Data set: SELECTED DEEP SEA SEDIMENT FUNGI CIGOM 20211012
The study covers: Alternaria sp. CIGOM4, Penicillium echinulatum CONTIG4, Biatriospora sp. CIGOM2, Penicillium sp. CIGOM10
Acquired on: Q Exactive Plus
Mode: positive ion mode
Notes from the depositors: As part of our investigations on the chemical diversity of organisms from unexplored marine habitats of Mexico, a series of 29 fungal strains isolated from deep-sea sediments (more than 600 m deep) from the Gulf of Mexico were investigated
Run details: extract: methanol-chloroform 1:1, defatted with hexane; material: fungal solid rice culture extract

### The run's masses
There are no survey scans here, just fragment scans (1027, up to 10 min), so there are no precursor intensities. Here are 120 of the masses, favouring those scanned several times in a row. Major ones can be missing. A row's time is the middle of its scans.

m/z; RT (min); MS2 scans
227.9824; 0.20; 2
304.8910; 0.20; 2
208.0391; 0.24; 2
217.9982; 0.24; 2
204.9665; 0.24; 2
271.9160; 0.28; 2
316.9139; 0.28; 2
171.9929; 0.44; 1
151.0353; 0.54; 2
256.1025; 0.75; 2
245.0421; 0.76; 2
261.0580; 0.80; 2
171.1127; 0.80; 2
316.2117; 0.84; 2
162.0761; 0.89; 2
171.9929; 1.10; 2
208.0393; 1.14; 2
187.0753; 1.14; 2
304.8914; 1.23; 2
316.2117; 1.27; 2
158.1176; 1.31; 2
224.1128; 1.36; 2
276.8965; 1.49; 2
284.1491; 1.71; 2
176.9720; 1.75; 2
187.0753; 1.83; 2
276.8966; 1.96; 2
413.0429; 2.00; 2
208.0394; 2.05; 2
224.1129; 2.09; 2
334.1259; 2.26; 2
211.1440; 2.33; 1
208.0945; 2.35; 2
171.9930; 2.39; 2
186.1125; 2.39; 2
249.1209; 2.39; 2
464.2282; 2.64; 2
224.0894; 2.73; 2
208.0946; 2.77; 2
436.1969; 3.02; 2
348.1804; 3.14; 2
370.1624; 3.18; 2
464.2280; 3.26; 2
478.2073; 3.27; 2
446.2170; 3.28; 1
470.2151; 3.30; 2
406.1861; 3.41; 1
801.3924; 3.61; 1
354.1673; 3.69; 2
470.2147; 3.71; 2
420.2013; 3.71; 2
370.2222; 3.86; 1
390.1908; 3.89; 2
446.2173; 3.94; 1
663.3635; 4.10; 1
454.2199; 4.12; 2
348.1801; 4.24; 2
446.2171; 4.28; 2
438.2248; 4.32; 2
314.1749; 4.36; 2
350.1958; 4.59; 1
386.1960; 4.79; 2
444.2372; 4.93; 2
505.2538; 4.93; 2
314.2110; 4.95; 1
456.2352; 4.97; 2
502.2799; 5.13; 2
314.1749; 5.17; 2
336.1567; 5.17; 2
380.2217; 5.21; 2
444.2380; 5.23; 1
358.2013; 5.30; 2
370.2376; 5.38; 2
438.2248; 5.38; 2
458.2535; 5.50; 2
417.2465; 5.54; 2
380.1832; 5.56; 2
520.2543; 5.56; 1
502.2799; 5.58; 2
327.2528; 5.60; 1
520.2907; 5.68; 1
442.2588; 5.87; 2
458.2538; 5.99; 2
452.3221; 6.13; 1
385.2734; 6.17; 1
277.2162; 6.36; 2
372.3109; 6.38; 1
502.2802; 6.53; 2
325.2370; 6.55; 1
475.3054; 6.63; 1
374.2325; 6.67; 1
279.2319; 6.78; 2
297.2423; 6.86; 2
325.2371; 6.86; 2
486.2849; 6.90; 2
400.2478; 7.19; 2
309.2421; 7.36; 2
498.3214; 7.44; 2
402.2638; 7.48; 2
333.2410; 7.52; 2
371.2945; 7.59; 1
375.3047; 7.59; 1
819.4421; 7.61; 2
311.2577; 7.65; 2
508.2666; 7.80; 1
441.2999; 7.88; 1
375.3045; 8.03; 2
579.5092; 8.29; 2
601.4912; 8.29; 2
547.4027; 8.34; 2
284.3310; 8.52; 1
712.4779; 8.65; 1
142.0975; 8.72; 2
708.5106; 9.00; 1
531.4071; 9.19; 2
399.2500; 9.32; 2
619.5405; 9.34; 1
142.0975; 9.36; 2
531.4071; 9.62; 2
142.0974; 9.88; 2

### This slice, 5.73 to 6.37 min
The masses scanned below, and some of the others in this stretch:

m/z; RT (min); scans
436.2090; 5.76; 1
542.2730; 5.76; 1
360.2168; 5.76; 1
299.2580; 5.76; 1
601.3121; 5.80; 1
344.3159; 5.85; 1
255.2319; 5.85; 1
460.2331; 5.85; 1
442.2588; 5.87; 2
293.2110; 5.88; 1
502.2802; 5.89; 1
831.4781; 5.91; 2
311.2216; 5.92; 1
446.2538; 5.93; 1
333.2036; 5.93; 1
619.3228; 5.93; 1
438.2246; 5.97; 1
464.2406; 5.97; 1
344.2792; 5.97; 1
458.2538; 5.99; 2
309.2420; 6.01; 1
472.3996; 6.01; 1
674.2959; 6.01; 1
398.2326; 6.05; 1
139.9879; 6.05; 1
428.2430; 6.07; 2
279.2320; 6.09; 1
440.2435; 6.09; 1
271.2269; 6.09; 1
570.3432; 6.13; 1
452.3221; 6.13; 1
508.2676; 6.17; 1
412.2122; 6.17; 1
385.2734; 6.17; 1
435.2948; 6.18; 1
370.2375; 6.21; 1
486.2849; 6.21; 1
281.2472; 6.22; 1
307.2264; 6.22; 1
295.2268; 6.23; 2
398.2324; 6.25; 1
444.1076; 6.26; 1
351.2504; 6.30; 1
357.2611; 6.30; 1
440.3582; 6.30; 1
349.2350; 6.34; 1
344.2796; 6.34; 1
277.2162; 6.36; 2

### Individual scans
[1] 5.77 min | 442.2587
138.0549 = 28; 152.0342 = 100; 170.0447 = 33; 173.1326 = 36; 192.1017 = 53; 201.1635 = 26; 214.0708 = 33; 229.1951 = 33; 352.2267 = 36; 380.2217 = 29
Ion formula C26H36NO5+; adduct and structure open.
Peak formulas, by exact mass: m/z 138.0549 C7H8NO2+; m/z 152.0342 C7H6NO3+; m/z 170.0447 C7H8NO4+; m/z 192.1017 C11H14NO2+; m/z 201.1635 C15H21+; m/z 214.0708 C9H12NO5+; m/z 229.1951 C17H25+; m/z 352.2267 C23H30NO2+ (loss of C3H6O3); m/z 380.2217 C24H30NO3+ (loss of C2H6O2)

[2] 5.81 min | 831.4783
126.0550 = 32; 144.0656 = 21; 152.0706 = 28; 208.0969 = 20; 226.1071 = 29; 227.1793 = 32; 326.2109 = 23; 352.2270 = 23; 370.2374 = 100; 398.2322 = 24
C48H67N2O10+; most likely C24H33NO5 as [2M+H]+. No structure assigned. This ion alone may not settle the call.
Peak formulas, by exact mass: m/z 126.0550 C6H8NO2+; m/z 144.0656 C6H10NO3+; m/z 152.0706 C8H10NO2+; m/z 208.0969 C11H14NO3+; m/z 226.1071 C11H16NO4+; m/z 227.1793 C17H23+; m/z 326.2109 C21H28NO2+; m/z 352.2270 C23H30NO2+; m/z 370.2374 C23H32NO3+; m/z 398.2322 C24H32NO4+

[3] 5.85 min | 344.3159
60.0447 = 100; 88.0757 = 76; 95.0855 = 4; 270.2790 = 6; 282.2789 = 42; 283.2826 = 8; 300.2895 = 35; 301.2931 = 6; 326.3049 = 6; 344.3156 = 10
C20H42NO3+; most likely C20H41NO3 as [M+H]+. No structure assigned.
Peak formulas, by exact mass: m/z 60.0447 C2H6NO+; m/z 88.0757 C4H10NO+; m/z 270.2790 C17H36NO+ (loss of C3H6O2); m/z 282.2789 C18H36NO+ (loss of C2H6O2); m/z 300.2895 C18H38NO2+ (loss of C2H4O); m/z 326.3049 C20H40NO2+ (loss of H2O); m/z 344.3156 precursor
Ranked candidates for C20H41NO3 [M+H]+: 4-(hydroxymethyl)-2-methyl-6-tetradecyl-1,3-oxazinan-5-ol, CCCCCCCCCCCCCCC1OC(C)NC(CO)C1O, p=0.39; something else, p=0.61

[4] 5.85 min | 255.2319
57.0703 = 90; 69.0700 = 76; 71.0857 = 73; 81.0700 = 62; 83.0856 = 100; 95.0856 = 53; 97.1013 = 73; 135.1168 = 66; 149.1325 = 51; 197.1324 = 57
Ion formula C16H31O2+; adduct and structure open.
Peak formulas, by exact mass: m/z 57.0703 C4H9+ (loss of C12H22O2); m/z 69.0700 C5H9+ (loss of C11H22O2); m/z 71.0857 C5H11+ (loss of C11H20O2); m/z 81.0700 C6H9+ (loss of C10H22O2); m/z 83.0856 C6H11+ (loss of C10H20O2); m/z 95.0856 C7H11+ (loss of C9H20O2); m/z 97.1013 C7H13+ (loss of C9H18O2); m/z 135.1168 C10H15+

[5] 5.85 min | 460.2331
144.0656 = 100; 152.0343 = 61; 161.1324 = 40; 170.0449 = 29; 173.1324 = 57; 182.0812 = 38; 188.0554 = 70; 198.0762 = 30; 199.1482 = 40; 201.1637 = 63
Best ion formula, uncertain: C25H34NO7+.
Peak formulas, by exact mass: m/z 144.0656 C6H10NO3+; m/z 152.0343 C7H6NO3+; m/z 170.0449 C7H8NO4+; m/z 182.0812 C9H12NO3+; m/z 188.0554 C7H10NO5+; m/z 198.0762 C9H12NO4+; m/z 199.1482 C15H19+; m/z 201.1637 C15H21+

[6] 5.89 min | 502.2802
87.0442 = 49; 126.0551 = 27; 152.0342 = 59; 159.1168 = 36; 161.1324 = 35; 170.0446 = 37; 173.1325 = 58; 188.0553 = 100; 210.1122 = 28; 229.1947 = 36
C28H40NO7+; most likely C28H39NO7 as [M+H]+. No structure assigned.
Peak formulas, by exact mass: m/z 87.0442 C4H7O2+; m/z 126.0551 C6H8NO2+; m/z 152.0342 C7H6NO3+; m/z 170.0446 C7H8NO4+; m/z 188.0553 C7H10NO5+; m/z 210.1122 C11H16NO3+; m/z 229.1947 C17H25+

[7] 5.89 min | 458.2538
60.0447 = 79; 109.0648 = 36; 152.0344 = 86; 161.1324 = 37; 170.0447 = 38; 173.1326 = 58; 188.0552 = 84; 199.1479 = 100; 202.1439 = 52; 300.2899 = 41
C26H36NO6+; most likely C26H35NO6 as [M+H]+. No structure assigned.
Peak formulas, by exact mass: m/z 60.0447 C2H6NO+; m/z 109.0648 C7H9O+; m/z 152.0344 C7H6NO3+; m/z 170.0447 C7H8NO4+; m/z 188.0552 C7H10NO5+; m/z 199.1479 C15H19+; m/z 202.1439 C10H20NO3+

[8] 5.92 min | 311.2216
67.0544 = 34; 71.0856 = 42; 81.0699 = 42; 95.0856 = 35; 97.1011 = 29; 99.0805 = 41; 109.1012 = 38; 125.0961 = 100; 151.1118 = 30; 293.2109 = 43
Ion formula C18H31O4+; adduct and structure open.
Peak formulas, by exact mass: m/z 67.0544 C5H7+; m/z 71.0856 C5H11+; m/z 81.0699 C6H9+; m/z 95.0856 C7H11+; m/z 97.1011 C7H13+; m/z 99.0805 C6H11O+; m/z 109.1012 C8H13+; m/z 125.0961 C8H13O+ (loss of C10H18O3); m/z 151.1118 C10H15O+ (loss of C8H16O3); m/z 293.2109 C18H29O3+ (loss of H2O)

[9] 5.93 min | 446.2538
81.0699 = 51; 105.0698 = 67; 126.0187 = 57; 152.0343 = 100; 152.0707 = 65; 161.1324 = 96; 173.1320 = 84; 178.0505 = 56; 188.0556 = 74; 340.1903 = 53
Best ion formula, uncertain: C25H36NO6+.
Peak formulas, by exact mass: m/z 81.0699 C6H9+; m/z 105.0698 C8H9+; m/z 126.0187 C5H4NO3+; m/z 152.0343 C7H6NO3+; m/z 152.0707 C8H10NO2+; m/z 178.0505 C9H8NO3+; m/z 188.0556 C7H10NO5+; m/z 340.1903 C21H26NO3+ (loss of C4H10O3)

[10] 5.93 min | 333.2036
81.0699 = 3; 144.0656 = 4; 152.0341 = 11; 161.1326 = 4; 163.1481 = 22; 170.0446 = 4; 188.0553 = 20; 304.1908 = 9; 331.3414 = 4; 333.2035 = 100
Best ion formula, uncertain: C18H30NaO4+. This ion alone may not settle the call.

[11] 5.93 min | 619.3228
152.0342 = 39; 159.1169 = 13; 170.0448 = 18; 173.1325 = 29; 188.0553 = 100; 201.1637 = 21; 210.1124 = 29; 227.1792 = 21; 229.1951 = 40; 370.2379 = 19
Candidate ion formulas, none certain: C32H47N2O10+ 0.18. Fragments with one fitting formula: 170.0448 C7H8NO4+.

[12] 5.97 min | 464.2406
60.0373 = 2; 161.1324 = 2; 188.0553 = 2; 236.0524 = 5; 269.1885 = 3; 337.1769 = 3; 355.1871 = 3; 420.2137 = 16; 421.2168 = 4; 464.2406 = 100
Best ion formula, uncertain: C26H35NNaO5+.
Peak formulas, by exact mass: m/z 188.0553 C7H10NO5+; m/z 236.0524 C9H11NNaO5+; m/z 269.1885 C17H26NaO+ (loss of C9H9NO4); m/z 337.1769 C20H26NaO3+ (loss of C6H9NO2); m/z 355.1871 C20H28NaO4+ (loss of C6H7NO); m/z 420.2137 C24H31NNaO4+ (loss of C2H4O); m/z 464.2406 precursor

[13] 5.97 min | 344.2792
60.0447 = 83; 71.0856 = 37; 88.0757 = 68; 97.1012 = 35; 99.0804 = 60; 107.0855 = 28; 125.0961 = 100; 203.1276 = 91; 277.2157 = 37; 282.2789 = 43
Ion formula C19H38NO4+; adduct and structure open.
Peak formulas, by exact mass: m/z 71.0856 C5H11+; m/z 97.1012 C7H13+; m/z 99.0804 C6H11O+; m/z 107.0855 C8H11+; m/z 125.0961 C8H13O+; m/z 203.1276 C10H19O4+ (loss of C9H19N); m/z 277.2157 C18H29O2+; m/z 282.2789 C18H36NO+ (loss of CH2O3)

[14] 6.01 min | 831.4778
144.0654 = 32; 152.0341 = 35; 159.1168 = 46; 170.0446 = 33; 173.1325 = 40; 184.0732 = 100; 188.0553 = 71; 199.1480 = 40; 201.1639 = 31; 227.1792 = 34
Fragments with one fitting formula: 144.0654 C6H10NO3+.

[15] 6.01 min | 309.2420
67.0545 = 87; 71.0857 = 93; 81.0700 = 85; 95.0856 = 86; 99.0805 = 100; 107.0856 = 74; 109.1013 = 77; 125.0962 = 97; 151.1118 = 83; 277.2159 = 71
Ion formula C19H33O3+; adduct and structure open.
Peak formulas, by exact mass: m/z 67.0545 C5H7+; m/z 71.0857 C5H11+; m/z 81.0700 C6H9+; m/z 95.0856 C7H11+; m/z 99.0805 C6H11O+; m/z 107.0856 C8H11+; m/z 109.1013 C8H13+; m/z 125.0962 C8H13O+ (loss of C11H20O2); m/z 151.1118 C10H15O+ (loss of C9H18O2); m/z 277.2159 C18H29O2+ (loss of CH4O)

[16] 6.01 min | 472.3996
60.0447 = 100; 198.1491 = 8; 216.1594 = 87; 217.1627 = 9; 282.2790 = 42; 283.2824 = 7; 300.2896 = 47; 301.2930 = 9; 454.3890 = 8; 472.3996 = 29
Tentatively the lipid Cer 27:1;O4 (C27H53NO5, [M+H]+).
Peak formulas, by exact mass: m/z 60.0447 C2H6NO+; m/z 198.1491 C11H20NO2+; m/z 216.1594 C11H22NO3+; m/z 282.2790 C18H36NO+ (loss of C9H18O4); m/z 300.2896 C18H38NO2+ (loss of C9H16O3); m/z 454.3890 C27H52NO4+ (loss of H2O); m/z 472.3996 precursor

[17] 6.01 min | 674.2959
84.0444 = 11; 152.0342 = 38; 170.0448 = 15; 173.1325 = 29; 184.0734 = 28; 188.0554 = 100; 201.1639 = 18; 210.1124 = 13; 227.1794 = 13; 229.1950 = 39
Candidate ion formulas, none certain: C38H44NO10+ 0.52. If right, neutral C38H43NO10, [M+H]+. Under C38H44NO10+: assigned ions: 229.1950 C17H25+, 227.1794 C17H23+, 210.1124 C11H16NO3+, 201.1639 C15H21+, 188.0554 C7H10NO5+, 170.0448 C7H8NO4+, 152.0342 C7H6NO3+, 84.0444 C4H6NO+.

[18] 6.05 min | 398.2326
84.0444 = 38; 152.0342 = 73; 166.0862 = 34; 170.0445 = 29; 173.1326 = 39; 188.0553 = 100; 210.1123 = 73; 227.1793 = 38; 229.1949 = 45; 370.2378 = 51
C24H32NO4+; most likely C24H31NO4 as [M+H]+. No structure assigned.
Peak formulas, by exact mass: m/z 84.0444 C4H6NO+; m/z 152.0342 C7H6NO3+; m/z 166.0862 C9H12NO2+; m/z 170.0445 C7H8NO4+; m/z 210.1123 C11H16NO3+ (loss of C13H16O); m/z 227.1793 C17H23+ (loss of C7H9NO4); m/z 229.1949 C17H25+ (loss of C7H7NO4); m/z 370.2378 C23H32NO3+ (loss of CO)
Ranked candidates for C24H31NO4 [M+H]+: Altercrasin E, CC=CC1C=C2C=CC3CC(C)CCC3C2(C)C(=O)C12C(=O)NC(C(C)O)C2=O, p=0.10; CC=CC=CC1C=CC2CC(C)C=CC2C1(C)C(O)=C1C(=O)NC(C(C)O)C1=O (in silico), p=0.10; something else, p=0.80

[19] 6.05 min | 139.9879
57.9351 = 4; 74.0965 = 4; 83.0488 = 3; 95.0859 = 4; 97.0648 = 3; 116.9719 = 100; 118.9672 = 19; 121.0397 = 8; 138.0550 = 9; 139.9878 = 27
Reads as inorganic or metal-containing ion.

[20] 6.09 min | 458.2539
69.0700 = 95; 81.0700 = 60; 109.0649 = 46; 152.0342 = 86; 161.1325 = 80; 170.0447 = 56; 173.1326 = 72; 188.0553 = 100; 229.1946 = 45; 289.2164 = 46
C26H36NO6+; most likely C26H35NO6 as [M+H]+. No structure assigned.
Peak formulas, by exact mass: m/z 69.0700 C5H9+; m/z 81.0700 C6H9+; m/z 109.0649 C7H9O+; m/z 152.0342 C7H6NO3+; m/z 170.0447 C7H8NO4+; m/z 188.0553 C7H10NO5+; m/z 229.1946 C17H25+; m/z 289.2164 C19H29O2+ (loss of C7H7NO4)

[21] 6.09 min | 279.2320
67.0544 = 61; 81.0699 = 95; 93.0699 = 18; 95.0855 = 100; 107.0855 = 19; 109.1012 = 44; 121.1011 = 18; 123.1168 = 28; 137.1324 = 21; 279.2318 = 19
Ion formula C18H31O2+; adduct and structure open.
Peak formulas, by exact mass: m/z 67.0544 C5H7+; m/z 81.0699 C6H9+ (loss of C12H22O2); m/z 93.0699 C7H9+ (loss of C11H22O2); m/z 95.0855 C7H11+ (loss of C11H20O2); m/z 107.0855 C8H11+ (loss of C10H20O2); m/z 109.1012 C8H13+ (loss of C10H18O2); m/z 121.1011 C9H13+ (loss of C9H18O2); m/z 123.1168 C9H15+ (loss of C9H16O2); m/z 137.1324 C10H17+ (loss of C8H14O2); m/z 279.2318 precursor

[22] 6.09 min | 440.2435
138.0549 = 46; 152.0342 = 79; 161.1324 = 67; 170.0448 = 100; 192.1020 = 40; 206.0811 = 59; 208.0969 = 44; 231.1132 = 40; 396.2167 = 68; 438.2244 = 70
Best ion formula, uncertain: C26H34NO5+. This ion alone may not settle the call.
Peak formulas, by exact mass: m/z 138.0549 C7H8NO2+; m/z 152.0342 C7H6NO3+; m/z 170.0448 C7H8NO4+; m/z 192.1020 C11H14NO2+; m/z 206.0811 C11H12NO3+; m/z 208.0969 C11H14NO3+; m/z 396.2167 C24H30NO4+ (loss of C2H4O)

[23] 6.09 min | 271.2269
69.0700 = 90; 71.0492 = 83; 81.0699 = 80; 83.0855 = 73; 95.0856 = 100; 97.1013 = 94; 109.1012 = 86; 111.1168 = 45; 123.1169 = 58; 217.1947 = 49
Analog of FA 18:2;O; mass difference -26.0157, -C2H2. Formula C16H30O3, [M+H]+. Suggests C2H2 fewer. The link is tentative.
Peak formulas, by exact mass: m/z 69.0700 C5H9+; m/z 71.0492 C4H7O+; m/z 81.0699 C6H9+ (loss of C10H22O3); m/z 83.0855 C6H11+ (loss of C10H20O3); m/z 95.0856 C7H11+ (loss of C9H20O3); m/z 97.1013 C7H13+ (loss of C9H18O3); m/z 109.1012 C8H13+ (loss of C8H18O3); m/z 111.1168 C8H15+ (loss of C8H16O3); m/z 123.1169 C9H15+ (loss of C7H16O3); m/z 217.1947 C16H25+ (loss of 3 H2O)

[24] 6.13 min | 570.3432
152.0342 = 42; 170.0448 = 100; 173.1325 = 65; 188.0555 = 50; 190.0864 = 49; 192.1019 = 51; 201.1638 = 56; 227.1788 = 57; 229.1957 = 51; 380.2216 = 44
Candidate ion formulas, none certain: C33H48NO7+ 0.46. Fragments with one fitting formula: 170.0448 C7H8NO4+.

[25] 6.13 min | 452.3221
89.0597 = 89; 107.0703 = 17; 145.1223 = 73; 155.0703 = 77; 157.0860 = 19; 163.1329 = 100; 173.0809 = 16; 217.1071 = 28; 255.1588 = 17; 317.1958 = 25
Likely Bis[2-(2-butoxyethoxy)ethyl] hexandioate, CCCCOCCOCCOC(=O)CCCCC(=O)OCCOCCOCCCC (C22H42O8, [M+NH4]+).
Peak formulas, by exact mass: m/z 89.0597 C4H9O2+; m/z 107.0703 C4H11O3+; m/z 145.1223 C8H17O2+ (piece *CCOCCOCCCC); m/z 155.0703 C8H11O3+; m/z 157.0860 C8H13O3+; m/z 163.1329 C8H19O3+ (piece *OCCOCCOCCCC); m/z 173.0809 C8H13O4+; m/z 217.1071 C10H17O5+
Ranked candidates for C22H42O8 [M+NH4]+: Bis[2-(2-butoxyethoxy)ethyl] hexandioate, CCCCOCCOCCOC(=O)CCCCC(=O)OCCOCCOCCCC, p=0.71; bis[2-(2-butoxyethoxy)ethyl] 2-propylpropanedioate, CCCCOCCOCCOC(=O)C(CCC)C(=O)OCCOCCOCCCC, p=0.03; something else, p=0.26

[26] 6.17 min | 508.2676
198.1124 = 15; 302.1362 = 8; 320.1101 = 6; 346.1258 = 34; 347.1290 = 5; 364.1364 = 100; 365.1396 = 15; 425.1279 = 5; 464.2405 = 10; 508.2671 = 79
Best ion formula, uncertain: C28H39NNaO6+. This ion alone may not settle the call.

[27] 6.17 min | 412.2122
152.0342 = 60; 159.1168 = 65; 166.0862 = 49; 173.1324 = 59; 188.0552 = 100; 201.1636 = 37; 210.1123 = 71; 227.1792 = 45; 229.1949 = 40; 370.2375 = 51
Candidate ion formulas, none certain: C24H30NO5+ 0.59. Under C24H30NO5+: fragment formulas: 229.1949 C17H25+, 227.1792 C17H23+, 210.1123 C11H16NO3+, 201.1636 C15H21+, 188.0552 C7H10NO5+, 166.0862 C9H12NO2+, 152.0342 C7H6NO3+.

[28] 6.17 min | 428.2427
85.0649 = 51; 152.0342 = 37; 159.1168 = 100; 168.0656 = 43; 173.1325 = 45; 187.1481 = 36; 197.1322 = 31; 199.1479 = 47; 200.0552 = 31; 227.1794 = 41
Ion formula C25H34NO5+; adduct and structure open.
Peak formulas, by exact mass: m/z 85.0649 C5H9O+; m/z 152.0342 C7H6NO3+; m/z 168.0656 C8H10NO3+; m/z 187.1481 C14H19+; m/z 197.1322 C15H17+; m/z 199.1479 C15H19+; m/z 200.0552 C8H10NO5+; m/z 227.1794 C17H23+

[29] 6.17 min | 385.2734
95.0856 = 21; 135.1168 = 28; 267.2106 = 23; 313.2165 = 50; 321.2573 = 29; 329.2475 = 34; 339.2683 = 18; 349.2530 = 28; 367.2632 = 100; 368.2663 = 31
Ion formula C25H37O3+; adduct and structure open.
Peak formulas, by exact mass: m/z 95.0856 C7H11+; m/z 135.1168 C10H15+; m/z 267.2106 C20H27+ (loss of C5H10O3); m/z 313.2165 C21H29O2+ (loss of C4H8O); m/z 321.2573 C24H33+ (loss of CH2O2 + H2O); m/z 329.2475 C22H33O2+ (loss of C3H4O); m/z 339.2683 C24H35O+ (loss of CH2O2); m/z 349.2530 C25H33O+ (loss of 2 H2O); m/z 367.2632 C25H35O2+ (loss of H2O)

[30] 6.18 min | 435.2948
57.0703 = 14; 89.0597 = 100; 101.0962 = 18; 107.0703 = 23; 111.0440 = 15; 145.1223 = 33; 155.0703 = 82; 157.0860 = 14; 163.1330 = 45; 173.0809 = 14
Appears at about the same time as scan 25, and the two masses fit one molecule, C22H42O8, as [M+NH4]+ there and [M+H]+ here. Putatively Bis[2-(2-butoxyethoxy)ethyl] hexandioate (C22H42O8, [M+H]+): CCCCOCCOCCOC(=O)CCCCC(=O)OCCOCCOCCCC.
Peak formulas, by exact mass: m/z 57.0703 C4H9+ (piece *CCCC); m/z 89.0597 C4H9O2+; m/z 101.0962 C6H13O+ (piece *CCOCCCC); m/z 107.0703 C4H11O3+; m/z 111.0440 C6H7O2+; m/z 145.1223 C8H17O2+ (piece *CCOCCOCCCC); m/z 155.0703 C8H11O3+; m/z 157.0860 C8H13O3+; m/z 163.1330 C8H19O3+ (piece *OCCOCCOCCCC); m/z 173.0809 C8H13O4+

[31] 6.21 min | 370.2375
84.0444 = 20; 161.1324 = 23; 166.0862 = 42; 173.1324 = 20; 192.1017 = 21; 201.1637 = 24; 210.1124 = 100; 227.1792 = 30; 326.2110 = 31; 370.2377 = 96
Ion formula C23H32NO3+; adduct and structure open.
Peak formulas, by exact mass: m/z 84.0444 C4H6NO+; m/z 166.0862 C9H12NO2+; m/z 192.1017 C11H14NO2+ (loss of C12H18O); m/z 201.1637 C15H21+ (loss of C8H11NO3); m/z 210.1124 C11H16NO3+ (loss of C12H16); m/z 227.1792 C17H23+ (loss of C6H9NO3); m/z 326.2110 C21H28NO2+ (loss of C2H4O); m/z 370.2377 precursor

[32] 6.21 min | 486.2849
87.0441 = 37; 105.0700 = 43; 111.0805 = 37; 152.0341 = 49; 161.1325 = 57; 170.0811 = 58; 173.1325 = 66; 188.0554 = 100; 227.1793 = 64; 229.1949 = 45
C28H40NO6+; most likely C28H39NO6 as [M+H]+. No structure assigned.
Peak formulas, by exact mass: m/z 87.0441 C4H7O2+; m/z 105.0700 C8H9+; m/z 111.0805 C7H11O+; m/z 152.0341 C7H6NO3+; m/z 170.0811 C8H12NO3+; m/z 188.0554 C7H10NO5+; m/z 227.1793 C17H23+; m/z 229.1949 C17H25+

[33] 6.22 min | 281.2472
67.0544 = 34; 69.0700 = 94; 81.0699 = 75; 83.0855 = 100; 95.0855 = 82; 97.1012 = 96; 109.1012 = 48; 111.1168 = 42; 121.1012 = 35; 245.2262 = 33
Ion formula C18H33O2+; adduct and structure open.
Peak formulas, by exact mass: m/z 67.0544 C5H7+; m/z 69.0700 C5H9+; m/z 81.0699 C6H9+; m/z 83.0855 C6H11+ (loss of C12H22O2); m/z 95.0855 C7H11+ (loss of C11H22O2); m/z 97.1012 C7H13+ (loss of C11H20O2); m/z 109.1012 C8H13+ (loss of C10H20O2); m/z 111.1168 C8H15+ (loss of C10H18O2); m/z 121.1012 C9H13+ (loss of C9H20O2); m/z 245.2262 C18H29+ (loss of 2 H2O)

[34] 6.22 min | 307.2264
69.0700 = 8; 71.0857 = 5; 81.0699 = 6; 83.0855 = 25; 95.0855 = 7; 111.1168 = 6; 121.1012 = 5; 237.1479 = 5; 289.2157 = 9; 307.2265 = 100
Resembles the [M+H-H2O]+ spectrum of FA 18:2;O (m/z 279.2319); the precursor differs by +CO. Ion formula C19H31O3+. Treat the relationship as a lead only.
Peak formulas, by exact mass: m/z 69.0700 C5H9+; m/z 71.0857 C5H11+; m/z 81.0699 C6H9+; m/z 83.0855 C6H11+; m/z 95.0855 C7H11+; m/z 111.1168 C8H15+ (loss of C11H16O3); m/z 121.1012 C9H13+ (loss of C10H18O3); m/z 289.2157 C19H29O2+ (loss of H2O); m/z 307.2265 precursor

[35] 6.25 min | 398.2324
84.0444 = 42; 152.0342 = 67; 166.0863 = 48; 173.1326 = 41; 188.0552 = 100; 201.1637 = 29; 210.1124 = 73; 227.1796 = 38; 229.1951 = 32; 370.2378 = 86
C24H32NO4+; most likely C24H31NO4 as [M+H]+. No structure assigned.
Peak formulas, by exact mass: m/z 84.0444 C4H6NO+; m/z 152.0342 C7H6NO3+; m/z 166.0863 C9H12NO2+; m/z 201.1637 C15H21+ (loss of C9H11NO4); m/z 210.1124 C11H16NO3+ (loss of C13H16O); m/z 227.1796 C17H23+ (loss of C7H9NO4); m/z 229.1951 C17H25+ (loss of C7H7NO4); m/z 370.2378 C23H32NO3+ (loss of CO)
Ranked candidates for C24H31NO4 [M+H]+: Altercrasin E, CC=CC1C=C2C=CC3CC(C)CCC3C2(C)C(=O)C12C(=O)NC(C(C)O)C2=O, p=0.10; CC=CC=CC1C=CC2CC(C)C=CC2C1(C)C(O)=C1C(=O)NC(C(C)O)C1=O (in silico), p=0.10; something else, p=0.80

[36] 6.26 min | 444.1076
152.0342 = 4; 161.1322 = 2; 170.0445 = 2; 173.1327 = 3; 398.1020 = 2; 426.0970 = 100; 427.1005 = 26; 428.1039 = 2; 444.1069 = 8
C25H18NO7+; most likely C25H17NO7 as [M+H]+. No structure assigned.
Peak formulas, by exact mass: m/z 426.0970 C25H16NO6+ (loss of H2O); m/z 444.1069 precursor
Ranked candidates for C25H17NO7 [M+H]+: COc1ccc2c3c(n(-c4ccc(O)c(C(=O)O)c4)c(=O)c2c1OC)-c1ccccc1C3=O, p=0.35; something else, p=0.65

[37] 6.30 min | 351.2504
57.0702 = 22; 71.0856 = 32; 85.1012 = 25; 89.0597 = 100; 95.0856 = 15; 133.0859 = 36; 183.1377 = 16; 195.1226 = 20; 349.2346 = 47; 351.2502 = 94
Best ion formula, uncertain: C19H36NaO4+.
Peak formulas, by exact mass: m/z 57.0702 C4H9+; m/z 71.0856 C5H11+; m/z 85.1012 C6H13+; m/z 95.0856 C7H11+; m/z 183.1377 C11H19O2+ (loss of C8H17NaO2); m/z 351.2502 precursor

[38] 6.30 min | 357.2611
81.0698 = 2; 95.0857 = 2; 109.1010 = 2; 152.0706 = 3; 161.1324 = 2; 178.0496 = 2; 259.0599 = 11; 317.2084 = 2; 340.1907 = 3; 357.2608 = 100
Best ion formula, uncertain: C18H38NaO5+. This ion alone may not settle the call.

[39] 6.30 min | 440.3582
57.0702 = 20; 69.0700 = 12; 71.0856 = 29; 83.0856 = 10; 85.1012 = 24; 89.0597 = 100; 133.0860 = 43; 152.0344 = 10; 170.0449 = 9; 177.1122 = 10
[M+NH4]+ of C22H46O7; a weak lead is CCCCCCCCCCOCCOCCOCCOCCOCCOCCO or something close to it.
Peak formulas, by exact mass: m/z 57.0702 C4H9+; m/z 69.0700 C5H9+; m/z 71.0856 C5H11+; m/z 83.0856 C6H11+; m/z 85.1012 C6H13+; m/z 89.0597 C4H9O2+; m/z 133.0860 C6H13O3+; m/z 177.1122 C8H17O4+
Ranked candidates for C22H46O7 [M+NH4]+: CCCCCCCCCCOCCOCCOCCOCCOCCOCCO, p=0.43; CC(C)CCCCCCCOCCOCCOCCOCCOCCOCCO, p=0.04; something else, p=0.53

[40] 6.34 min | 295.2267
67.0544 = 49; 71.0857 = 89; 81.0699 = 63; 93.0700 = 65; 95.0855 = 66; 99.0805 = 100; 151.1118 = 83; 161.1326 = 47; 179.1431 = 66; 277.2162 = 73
Ion formula C18H31O3+; adduct and structure open.
Peak formulas, by exact mass: m/z 67.0544 C5H7+; m/z 71.0857 C5H11+; m/z 81.0699 C6H9+; m/z 93.0700 C7H9+; m/z 95.0855 C7H11+; m/z 99.0805 C6H11O+ (loss of C12H20O2); m/z 151.1118 C10H15O+ (loss of C8H16O2); m/z 179.1431 C12H19O+ (loss of C6H12O2); m/z 277.2162 C18H29O2+ (loss of H2O)

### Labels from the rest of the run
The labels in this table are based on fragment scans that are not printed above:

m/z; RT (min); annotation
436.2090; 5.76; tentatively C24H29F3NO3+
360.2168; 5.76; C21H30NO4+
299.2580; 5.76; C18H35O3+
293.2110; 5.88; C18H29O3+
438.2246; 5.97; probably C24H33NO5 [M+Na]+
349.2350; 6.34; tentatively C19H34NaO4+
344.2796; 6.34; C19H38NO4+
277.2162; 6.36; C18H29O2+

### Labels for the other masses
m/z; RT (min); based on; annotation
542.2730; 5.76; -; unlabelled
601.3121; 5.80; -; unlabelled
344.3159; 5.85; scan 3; probably C20H41NO3 [M+H]+
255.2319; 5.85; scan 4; C16H31O2+
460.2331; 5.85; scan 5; tentatively C25H34NO7+
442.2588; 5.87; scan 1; C26H36NO5+
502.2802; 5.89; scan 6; probably C28H39NO7 [M+H]+
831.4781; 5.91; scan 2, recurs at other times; probably C24H33NO5 [2M+H]+ (perhaps background, or a peak's tail)
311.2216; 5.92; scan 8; C18H31O4+
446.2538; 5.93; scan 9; tentatively C25H36NO6+
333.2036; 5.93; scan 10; tentatively C18H30NaO4+
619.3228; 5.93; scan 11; unlabelled
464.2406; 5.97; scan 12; tentatively C26H35NNaO5+
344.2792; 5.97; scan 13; C19H38NO4+
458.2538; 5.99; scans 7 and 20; probably C26H35NO6 [M+H]+
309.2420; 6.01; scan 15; C19H33O3+
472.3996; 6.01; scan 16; tentatively Cer 27:1;O4, C27H53NO5 [M+H]+
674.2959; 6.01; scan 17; unlabelled
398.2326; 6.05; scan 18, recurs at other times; probably C24H31NO4 [M+H]+ (perhaps background, or a peak's tail)
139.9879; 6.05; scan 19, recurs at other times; probably an inorganic or metal-containing ion (perhaps background, or a peak's tail)
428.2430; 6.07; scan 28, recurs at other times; C25H34NO5+ (perhaps background, or a peak's tail)
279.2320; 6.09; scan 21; C18H31O2+
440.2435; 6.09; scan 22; tentatively C26H34NO5+
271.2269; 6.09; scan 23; probably C16H30O3 [M+H]+
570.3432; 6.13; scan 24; unlabelled
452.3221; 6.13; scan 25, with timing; probably [M+NH4]+ of the molecule that gives 435.2948 (putatively Bis[2-(2-butoxyethoxy)ethyl] hexandioate), usually a lab contaminant
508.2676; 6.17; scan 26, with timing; probably [M+Na]+ of the molecule that gives 486.2849 (C28H39NO6)
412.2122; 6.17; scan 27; unlabelled
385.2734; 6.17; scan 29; C25H37O3+
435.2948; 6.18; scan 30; putatively Bis[2-(2-butoxyethoxy)ethyl] hexandioate, C22H42O8 [M+H]+, usually a lab contaminant
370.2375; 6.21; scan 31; C23H32NO3+
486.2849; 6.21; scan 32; probably C28H39NO6 [M+H]+
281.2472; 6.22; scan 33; C18H33O2+
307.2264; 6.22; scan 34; C19H31O3+
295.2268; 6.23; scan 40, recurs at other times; C18H31O3+ (perhaps background, or a peak's tail)
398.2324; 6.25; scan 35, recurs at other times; probably C24H31NO4 [M+H]+ (perhaps background, or a peak's tail)
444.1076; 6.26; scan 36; probably C25H17NO7 [M+H]+
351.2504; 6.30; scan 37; tentatively C19H36NaO4+
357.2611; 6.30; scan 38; tentatively C18H38NaO5+
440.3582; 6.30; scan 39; tentatively CCCCCCCCCCOCCOCCOCCOCCOCCOCCO or an isomer, C22H46O7 [M+NH4]+, usually a lab contaminant

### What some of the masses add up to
- At 6.18 min, 2 masses probably come from one molecule, putatively Bis[2-(2-butoxyethoxy)ethyl] hexandioate (C22H42O8), usually a lab contaminant: 435.2948 [M+H]+ and 452.3221 [M+NH4]+.
- At 6.21 min, 2 masses probably come from one molecule, C28H39NO6: 486.2849 [M+H]+ and 508.2676 [M+Na]+.